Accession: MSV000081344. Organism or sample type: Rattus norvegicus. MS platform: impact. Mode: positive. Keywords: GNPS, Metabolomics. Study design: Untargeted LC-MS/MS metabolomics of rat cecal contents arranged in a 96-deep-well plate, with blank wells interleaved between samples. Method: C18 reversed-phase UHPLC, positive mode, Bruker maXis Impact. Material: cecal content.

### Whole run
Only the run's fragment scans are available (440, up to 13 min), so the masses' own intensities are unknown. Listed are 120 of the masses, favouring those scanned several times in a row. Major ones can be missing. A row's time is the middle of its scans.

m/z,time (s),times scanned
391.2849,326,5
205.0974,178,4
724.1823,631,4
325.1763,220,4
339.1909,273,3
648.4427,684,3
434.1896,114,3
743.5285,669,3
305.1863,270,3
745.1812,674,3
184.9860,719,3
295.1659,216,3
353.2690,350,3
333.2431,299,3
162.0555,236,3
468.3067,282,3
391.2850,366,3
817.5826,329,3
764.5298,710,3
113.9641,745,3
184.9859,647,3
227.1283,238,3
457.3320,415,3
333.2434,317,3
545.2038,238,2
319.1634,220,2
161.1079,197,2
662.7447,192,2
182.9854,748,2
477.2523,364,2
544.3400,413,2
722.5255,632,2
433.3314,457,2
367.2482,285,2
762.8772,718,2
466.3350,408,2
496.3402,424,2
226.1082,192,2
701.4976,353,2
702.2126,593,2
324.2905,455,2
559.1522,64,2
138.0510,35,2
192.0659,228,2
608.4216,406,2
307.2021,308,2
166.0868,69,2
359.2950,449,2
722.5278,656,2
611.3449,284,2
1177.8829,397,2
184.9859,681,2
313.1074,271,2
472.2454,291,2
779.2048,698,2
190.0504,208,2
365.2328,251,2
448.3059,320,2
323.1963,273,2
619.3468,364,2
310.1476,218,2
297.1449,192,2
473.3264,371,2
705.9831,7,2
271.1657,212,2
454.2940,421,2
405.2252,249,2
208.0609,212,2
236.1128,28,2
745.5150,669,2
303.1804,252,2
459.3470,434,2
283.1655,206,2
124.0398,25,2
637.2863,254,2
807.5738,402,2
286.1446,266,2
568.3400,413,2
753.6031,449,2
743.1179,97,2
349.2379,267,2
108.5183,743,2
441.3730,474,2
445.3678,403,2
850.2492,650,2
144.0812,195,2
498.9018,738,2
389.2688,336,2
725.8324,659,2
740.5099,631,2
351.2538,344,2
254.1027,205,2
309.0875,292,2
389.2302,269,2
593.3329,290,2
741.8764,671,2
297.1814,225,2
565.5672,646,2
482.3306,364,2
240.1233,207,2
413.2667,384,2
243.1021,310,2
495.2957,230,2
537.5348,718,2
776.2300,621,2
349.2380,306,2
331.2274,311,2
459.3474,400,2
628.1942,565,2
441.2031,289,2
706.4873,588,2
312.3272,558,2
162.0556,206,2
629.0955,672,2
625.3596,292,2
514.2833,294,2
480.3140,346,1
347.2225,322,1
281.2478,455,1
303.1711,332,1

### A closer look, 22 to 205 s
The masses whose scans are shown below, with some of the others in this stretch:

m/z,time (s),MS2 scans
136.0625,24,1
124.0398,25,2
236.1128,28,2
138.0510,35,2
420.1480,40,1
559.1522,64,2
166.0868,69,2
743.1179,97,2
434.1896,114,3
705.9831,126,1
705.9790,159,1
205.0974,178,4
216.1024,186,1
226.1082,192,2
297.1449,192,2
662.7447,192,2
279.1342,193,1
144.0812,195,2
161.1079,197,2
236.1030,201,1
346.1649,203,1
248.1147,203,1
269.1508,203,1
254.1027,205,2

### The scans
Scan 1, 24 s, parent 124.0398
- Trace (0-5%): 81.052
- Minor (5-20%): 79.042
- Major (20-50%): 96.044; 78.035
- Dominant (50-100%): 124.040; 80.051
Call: Ion formula C6H6NO2+; adduct and structure open. This scan alone may not settle the call.

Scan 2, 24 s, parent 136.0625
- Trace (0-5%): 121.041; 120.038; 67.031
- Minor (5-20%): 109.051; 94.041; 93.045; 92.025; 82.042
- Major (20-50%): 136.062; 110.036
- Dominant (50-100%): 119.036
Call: Ion formula C5H6N5+; adduct and structure open. Estimated probability 1.00. Likely class: Imidazopyrimidines.
Peak assignments:
- 92.025 C4H2N3+ (loss of CH4N2)
- 94.041 C4H4N3+ (loss of CH2N2)
- 109.051 C4H5N4+ (loss of HCN)
- 119.036 C5H3N4+ (loss of NH3)
- 136.062 precursor

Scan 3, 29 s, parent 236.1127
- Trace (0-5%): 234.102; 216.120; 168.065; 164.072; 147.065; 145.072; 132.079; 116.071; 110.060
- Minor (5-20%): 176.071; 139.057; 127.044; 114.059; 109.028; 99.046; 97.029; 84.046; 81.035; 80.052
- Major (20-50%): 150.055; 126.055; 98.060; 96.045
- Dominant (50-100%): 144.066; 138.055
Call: Tentatively Methyl 2-acetamido-2-deoxy-glucopyranoside, COC1OC(CO)C(O)C(O)C1NC(C)=O (C9H17NO6, [M+H]+). Estimated probability 0.53. Likely class: Organooxygen compounds.
Candidates for C9H17NO6 [M+H]+, with the chance of each:
- Methyl 2-acetamido-2-deoxy-glucopyranoside, COC1OC(CO)C(O)C(O)C1NC(C)=O: 0.53
- COC1C(O)C(CO)OC(O)C1NC(C)=O: 0.12
- not listed: 0.35
Peak assignments:
- 84.046 C4H6NO+ (loss of C5H12O5)
- 96.045 C5H6NO+
- 97.029 C5H5O2+
- 98.060 C5H8NO+ (loss of C4H10O5)
- 109.028 C6H5O2+
- 110.060 C6H8NO+
- 116.071 C5H10NO2+ (loss of C4H8O4)
- 126.055 C6H8NO2+
- 138.055 C7H8NO2+
- 144.066 C6H10NO3+ (loss of C3H8O3)
- 147.065 C6H11O4+ (loss of C3H7NO2)
- 150.055 C8H8NO2+

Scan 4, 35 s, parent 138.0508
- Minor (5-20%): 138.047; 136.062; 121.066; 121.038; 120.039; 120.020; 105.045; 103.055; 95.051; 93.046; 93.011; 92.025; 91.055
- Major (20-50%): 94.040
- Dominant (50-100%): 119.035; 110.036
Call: Low-mass fragments fit 91.055 C7H7+.

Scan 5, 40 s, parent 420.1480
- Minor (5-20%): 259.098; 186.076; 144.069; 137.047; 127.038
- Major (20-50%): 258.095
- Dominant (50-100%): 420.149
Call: Best ion formula, uncertain: C15H27NNaO11+. This scan alone may not settle the call. Estimated probability 0.70.
Peak assignments:
- 137.047 C7H7NO2+•
- 258.095 C9H17NNaO6+ (loss of C6H10O5)
- 420.149 precursor

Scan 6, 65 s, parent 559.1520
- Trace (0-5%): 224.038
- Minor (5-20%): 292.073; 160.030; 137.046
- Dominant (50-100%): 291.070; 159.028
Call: Ion formula C20H24N8NaO10+; adduct and structure open. Estimated probability 0.99. Likely class: Purine nucleosides.

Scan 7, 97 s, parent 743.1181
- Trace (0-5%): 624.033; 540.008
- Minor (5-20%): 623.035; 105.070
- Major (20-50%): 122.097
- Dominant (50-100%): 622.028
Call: Low-mass fragments fit 122.097 C8H12N+, 105.070 C8H9+.

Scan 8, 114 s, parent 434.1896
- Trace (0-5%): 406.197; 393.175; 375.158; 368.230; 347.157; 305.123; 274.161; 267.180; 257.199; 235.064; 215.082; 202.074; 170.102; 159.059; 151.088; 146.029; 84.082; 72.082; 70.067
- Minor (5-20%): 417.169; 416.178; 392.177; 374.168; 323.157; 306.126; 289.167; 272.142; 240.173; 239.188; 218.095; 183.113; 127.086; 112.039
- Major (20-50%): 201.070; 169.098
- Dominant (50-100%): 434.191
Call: Likely formula C17H31N5O4S2 ([M+H]+, ion C17H32N5O4S2+). This scan alone may not settle the call. Estimated probability 0.80.
Peak assignments:
- 72.082 C4H10N+
- 112.039 C5H6NO2+
- 127.086 C6H11N2O+
- 159.059 C6H11N2OS+
- 169.098 C8H13N2O2+
- 183.113 C9H15N2O2+
- 218.095 C8H16N3O2S+
- 239.188 C12H23N4O+ (loss of C5H9NO3S2)
- 257.199 C12H25N4O2+ (loss of C5H7NO2S2)
- 306.126 C15H20N3O2S+
- 323.157 C12H27N4O2S2+ (loss of C5H5NO2)
- 368.230 C17H30N5O4+ (loss of H2S2)
- 374.168 C15H28N5O2S2+ (loss of C2H4O2)
- 406.197 C16H32N5O3S2+ (loss of CO)
- 416.178 C17H30N5O3S2+ (loss of H2O)
- 434.191 precursor

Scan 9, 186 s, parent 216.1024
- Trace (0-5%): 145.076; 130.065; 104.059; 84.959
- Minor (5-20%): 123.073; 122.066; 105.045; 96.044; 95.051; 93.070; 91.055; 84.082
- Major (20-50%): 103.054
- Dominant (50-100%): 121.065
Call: Likely formula C13H13NO2 ([M+H]+, ion C13H14NO2+). Estimated probability 0.71.
Peak assignments:
- 84.082 C5H10N+ (loss of C8H4O2)
- 91.055 C7H7+ (loss of C6H7NO2)
- 93.070 C7H9+ (loss of C6H5NO2)
- 96.044 C5H6NO+ (loss of C8H8O)
- 103.054 C8H7+ (loss of C5H7NO2)
- 121.065 C8H9O+ (loss of C5H5NO)
- 130.065 C9H8N+ (loss of C4H6O2)

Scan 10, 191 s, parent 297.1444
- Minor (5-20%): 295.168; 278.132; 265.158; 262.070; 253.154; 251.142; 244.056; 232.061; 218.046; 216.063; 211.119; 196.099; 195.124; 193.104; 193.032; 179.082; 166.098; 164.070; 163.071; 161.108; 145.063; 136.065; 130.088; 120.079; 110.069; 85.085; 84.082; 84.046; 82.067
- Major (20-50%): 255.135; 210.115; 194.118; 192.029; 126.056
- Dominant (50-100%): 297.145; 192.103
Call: Likely formula C14H20N2O5 ([M+H]+, ion C14H21N2O5+). Estimated probability 0.89. Likely class: Carboxylic acids and derivatives.
Candidates for C14H20N2O5 [M+H]+, with the chance of each:
- CC(=O)NC(CCCCn1cc(O)c(=O)cc1C)C(=O)O (in silico): 0.05
- CC(=O)NC(CCCCNCC(=O)c1ccco1)C(=O)O (in silico): 0.05
- not listed: 0.90
Peak assignments:
- 126.056 C6H8NO2+ (loss of C8H13NO3)
- 161.108 C10H13N2+ (loss of C4H8O5)
- 163.071 C5H11N2O4+ (loss of C9H10O)
- 164.070 C9H10NO2+ (loss of C5H11NO3)
- 179.082 C9H11N2O2+ (loss of C5H10O3)
- 192.103 C11H14NO2+ (loss of C3H7NO3)
- 194.118 C11H16NO2+ (loss of C3H5NO3)
- 210.115 C11H16NO3+ (loss of C3H5NO2)
- 251.142 C13H19N2O3+ (loss of CH2O2)
- 255.135 C12H19N2O4+ (loss of C2H2O)
- 297.145 precursor

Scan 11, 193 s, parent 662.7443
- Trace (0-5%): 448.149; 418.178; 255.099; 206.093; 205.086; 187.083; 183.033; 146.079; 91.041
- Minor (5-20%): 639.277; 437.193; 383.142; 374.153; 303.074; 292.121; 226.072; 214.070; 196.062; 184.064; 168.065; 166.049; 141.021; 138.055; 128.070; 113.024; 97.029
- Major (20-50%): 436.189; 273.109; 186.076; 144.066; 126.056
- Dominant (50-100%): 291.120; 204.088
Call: Low-mass fragments fit 144.066 C6H10NO3+, 113.024 C5H5O3+.

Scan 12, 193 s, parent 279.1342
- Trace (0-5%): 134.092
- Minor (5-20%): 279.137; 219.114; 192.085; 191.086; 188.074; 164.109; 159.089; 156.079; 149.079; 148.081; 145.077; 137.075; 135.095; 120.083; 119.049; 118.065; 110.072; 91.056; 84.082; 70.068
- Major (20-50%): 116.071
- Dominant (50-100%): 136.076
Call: Tentative: tyrosyl-proline (C14H18N2O4, [M+H]+), NC(Cc1ccc(O)cc1)C(=O)N1CCCC1C(=O)O, or a close isomer. Belongs to Carboxylic acids and derivatives.
Peak assignments:
- 116.071 C5H10NO2+ (loss of C9H9NO2)
- 118.065 C8H8N+ (loss of C6H11NO4)
- 119.049 C8H7O+ (loss of C6H12N2O3)
- 136.076 C8H10NO+ (loss of C6H9NO3)
- 279.137 precursor

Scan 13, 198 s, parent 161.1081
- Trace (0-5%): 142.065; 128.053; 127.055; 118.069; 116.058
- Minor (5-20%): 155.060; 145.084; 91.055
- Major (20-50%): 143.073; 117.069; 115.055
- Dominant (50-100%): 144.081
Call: [M+H]+ of C10H12N2, probably Tryptamine, NCCc1c[nH]c2ccccc12. Estimated probability 0.83. Likely class: Indoles and derivatives.
Candidates for C10H12N2 [M+H]+, with the chance of each:
- Tryptamine, NCCc1c[nH]c2ccccc12: 0.83
- not listed: 0.17
Peak assignments:
- 91.055 C7H7+ (loss of C3H6N2)
- 115.055 C9H7+ (loss of CH6N2)
- 117.069 C9H9+ (loss of CH4N2)
- 143.073 C10H9N+•
- 144.081 C10H10N+ (loss of NH3)

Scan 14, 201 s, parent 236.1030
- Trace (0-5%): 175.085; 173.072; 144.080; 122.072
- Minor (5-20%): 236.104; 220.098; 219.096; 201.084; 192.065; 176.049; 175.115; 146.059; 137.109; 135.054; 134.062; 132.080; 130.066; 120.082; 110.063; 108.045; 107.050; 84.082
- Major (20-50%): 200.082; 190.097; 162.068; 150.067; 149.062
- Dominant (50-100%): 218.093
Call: Likely formula C11H13N3O3 ([M+H]+, ion C11H14N3O3+). Estimated probability 0.97. Likely class: Carboxylic acids and derivatives.
Candidates for C11H13N3O3 [M+H]+, with the chance of each:
- O=C(O)CCCNc1nc2ccc(O)cc2[nH]1 (in silico): 0.18
- not listed: 0.82
Peak assignments:
- 84.082 C5H10N+ (loss of C6H4N2O3)
- 107.050 C7H7O+ (loss of C4H7N3O2)
- 108.045 C6H6NO+ (loss of C5H8N2O2)
- 122.072 C6H8N3+ (loss of C5H6O3)
- 130.066 C9H8N+ (loss of C2H6N2O3)
- 132.080 C9H10N+ (loss of C2H4N2O3)
- 137.109 C8H13N2+ (loss of C3HNO3)
- 150.067 C7H8N3O+ (loss of C4H6O2)
- 162.068 C10H10O2+•
- 173.072 C10H9N2O+ (loss of CH5NO2)
- 176.049 C10H8O3+•
- 190.097 C10H12N3O+ (loss of CH2O2)
- 200.082 C11H10N3O+ (loss of 2 H2O)
- 218.093 C11H12N3O2+ (loss of H2O)
- 236.104 precursor

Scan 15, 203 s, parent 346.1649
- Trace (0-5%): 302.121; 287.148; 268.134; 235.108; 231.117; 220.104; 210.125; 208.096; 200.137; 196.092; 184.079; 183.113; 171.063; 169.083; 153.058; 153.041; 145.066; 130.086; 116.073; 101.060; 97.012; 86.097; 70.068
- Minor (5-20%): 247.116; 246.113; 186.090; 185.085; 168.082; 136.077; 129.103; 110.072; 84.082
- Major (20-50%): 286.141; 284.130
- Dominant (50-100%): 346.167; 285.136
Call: Low-mass fragments fit 136.077 C8H10NO+, 129.103 C6H13N2O+, 84.082 C5H10N+.

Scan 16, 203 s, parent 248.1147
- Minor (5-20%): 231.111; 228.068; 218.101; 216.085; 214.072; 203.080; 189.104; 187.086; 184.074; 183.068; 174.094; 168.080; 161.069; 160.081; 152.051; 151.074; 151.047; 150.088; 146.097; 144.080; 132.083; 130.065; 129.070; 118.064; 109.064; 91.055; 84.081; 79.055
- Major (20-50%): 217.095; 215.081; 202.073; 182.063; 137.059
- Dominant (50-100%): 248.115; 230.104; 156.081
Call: Likely formula C11H13N5O2 ([M+H]+, ion C11H14N5O2+). Estimated probability 0.80.
Candidates for C11H13N5O2 [M+H]+, with the chance of each:
- CC(CO)c1cn2c3nc[nH]c3c(=O)n(C)c2n1 (in silico): 0.14
- not listed: 0.86
Peak assignments:
- 79.055 C6H7+ (loss of C5H7N5O2)
- 84.081 C5H10N+ (loss of C6H4N4O2)
- 91.055 C7H7+ (loss of C4H7N5O2)
- 109.064 C5H7N3+•
- 130.065 C9H8N+ (loss of C2H6N4O2)
- 202.073 C9H8N5O+ (loss of C2H6O)
- 203.080 C9H9N5O+•
- 214.072 C10H8N5O+
- 215.081 C10H9N5O+•
- 217.095 C10H11N5O+•
- 230.104 C11H12N5O+ (loss of H2O)
- 248.115 precursor

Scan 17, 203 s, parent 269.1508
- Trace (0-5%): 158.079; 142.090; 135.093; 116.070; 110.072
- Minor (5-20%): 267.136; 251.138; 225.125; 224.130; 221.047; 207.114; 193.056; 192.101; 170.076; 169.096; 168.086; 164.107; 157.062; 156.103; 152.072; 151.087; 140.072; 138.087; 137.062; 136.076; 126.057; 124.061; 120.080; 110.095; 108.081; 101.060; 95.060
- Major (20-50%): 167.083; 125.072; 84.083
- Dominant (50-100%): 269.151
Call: Best ion formula, uncertain: C13H21N2O4+.

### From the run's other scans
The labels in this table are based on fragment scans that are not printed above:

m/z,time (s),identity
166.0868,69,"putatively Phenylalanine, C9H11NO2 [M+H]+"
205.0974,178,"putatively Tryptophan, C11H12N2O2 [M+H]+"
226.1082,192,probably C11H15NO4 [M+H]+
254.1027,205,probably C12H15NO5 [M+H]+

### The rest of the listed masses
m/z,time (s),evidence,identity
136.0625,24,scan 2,C5H6N5+
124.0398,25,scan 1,probably C6H6NO2+
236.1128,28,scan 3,"tentatively Methyl 2-acetamido-2-deoxy-glucopyranoside, C9H17NO6 [M+H]+"
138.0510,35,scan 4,unknown
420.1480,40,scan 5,tentatively C15H27NNaO11+
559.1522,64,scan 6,C20H24N8NaO10+
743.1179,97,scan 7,unknown
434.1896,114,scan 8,probably C17H31N5O4S2 [M+H]+
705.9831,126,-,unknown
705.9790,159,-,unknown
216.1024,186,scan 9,probably C13H13NO2 [M+H]+
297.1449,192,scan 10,probably C14H20N2O5 [M+H]+
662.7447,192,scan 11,unknown
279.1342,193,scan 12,"tentatively tyrosyl-proline or an isomer, C14H18N2O4 [M+H]+"
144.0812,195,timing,probably [M+H-NH3]+ of the molecule that gives 161.1079 (likely Tryptamine)
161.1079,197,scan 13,"likely Tryptamine, C10H12N2 [M+H]+"
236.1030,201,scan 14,probably C11H13N3O3 [M+H]+
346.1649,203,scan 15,unknown
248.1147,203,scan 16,probably C11H13N5O2 [M+H]+
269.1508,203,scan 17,tentatively C13H21N2O4+

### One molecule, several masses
- At 197 s, 2 masses probably come from one molecule, likely Tryptamine (C10H12N2): 161.1079 [M+H]+ and 144.0812 [M+H-NH3]+.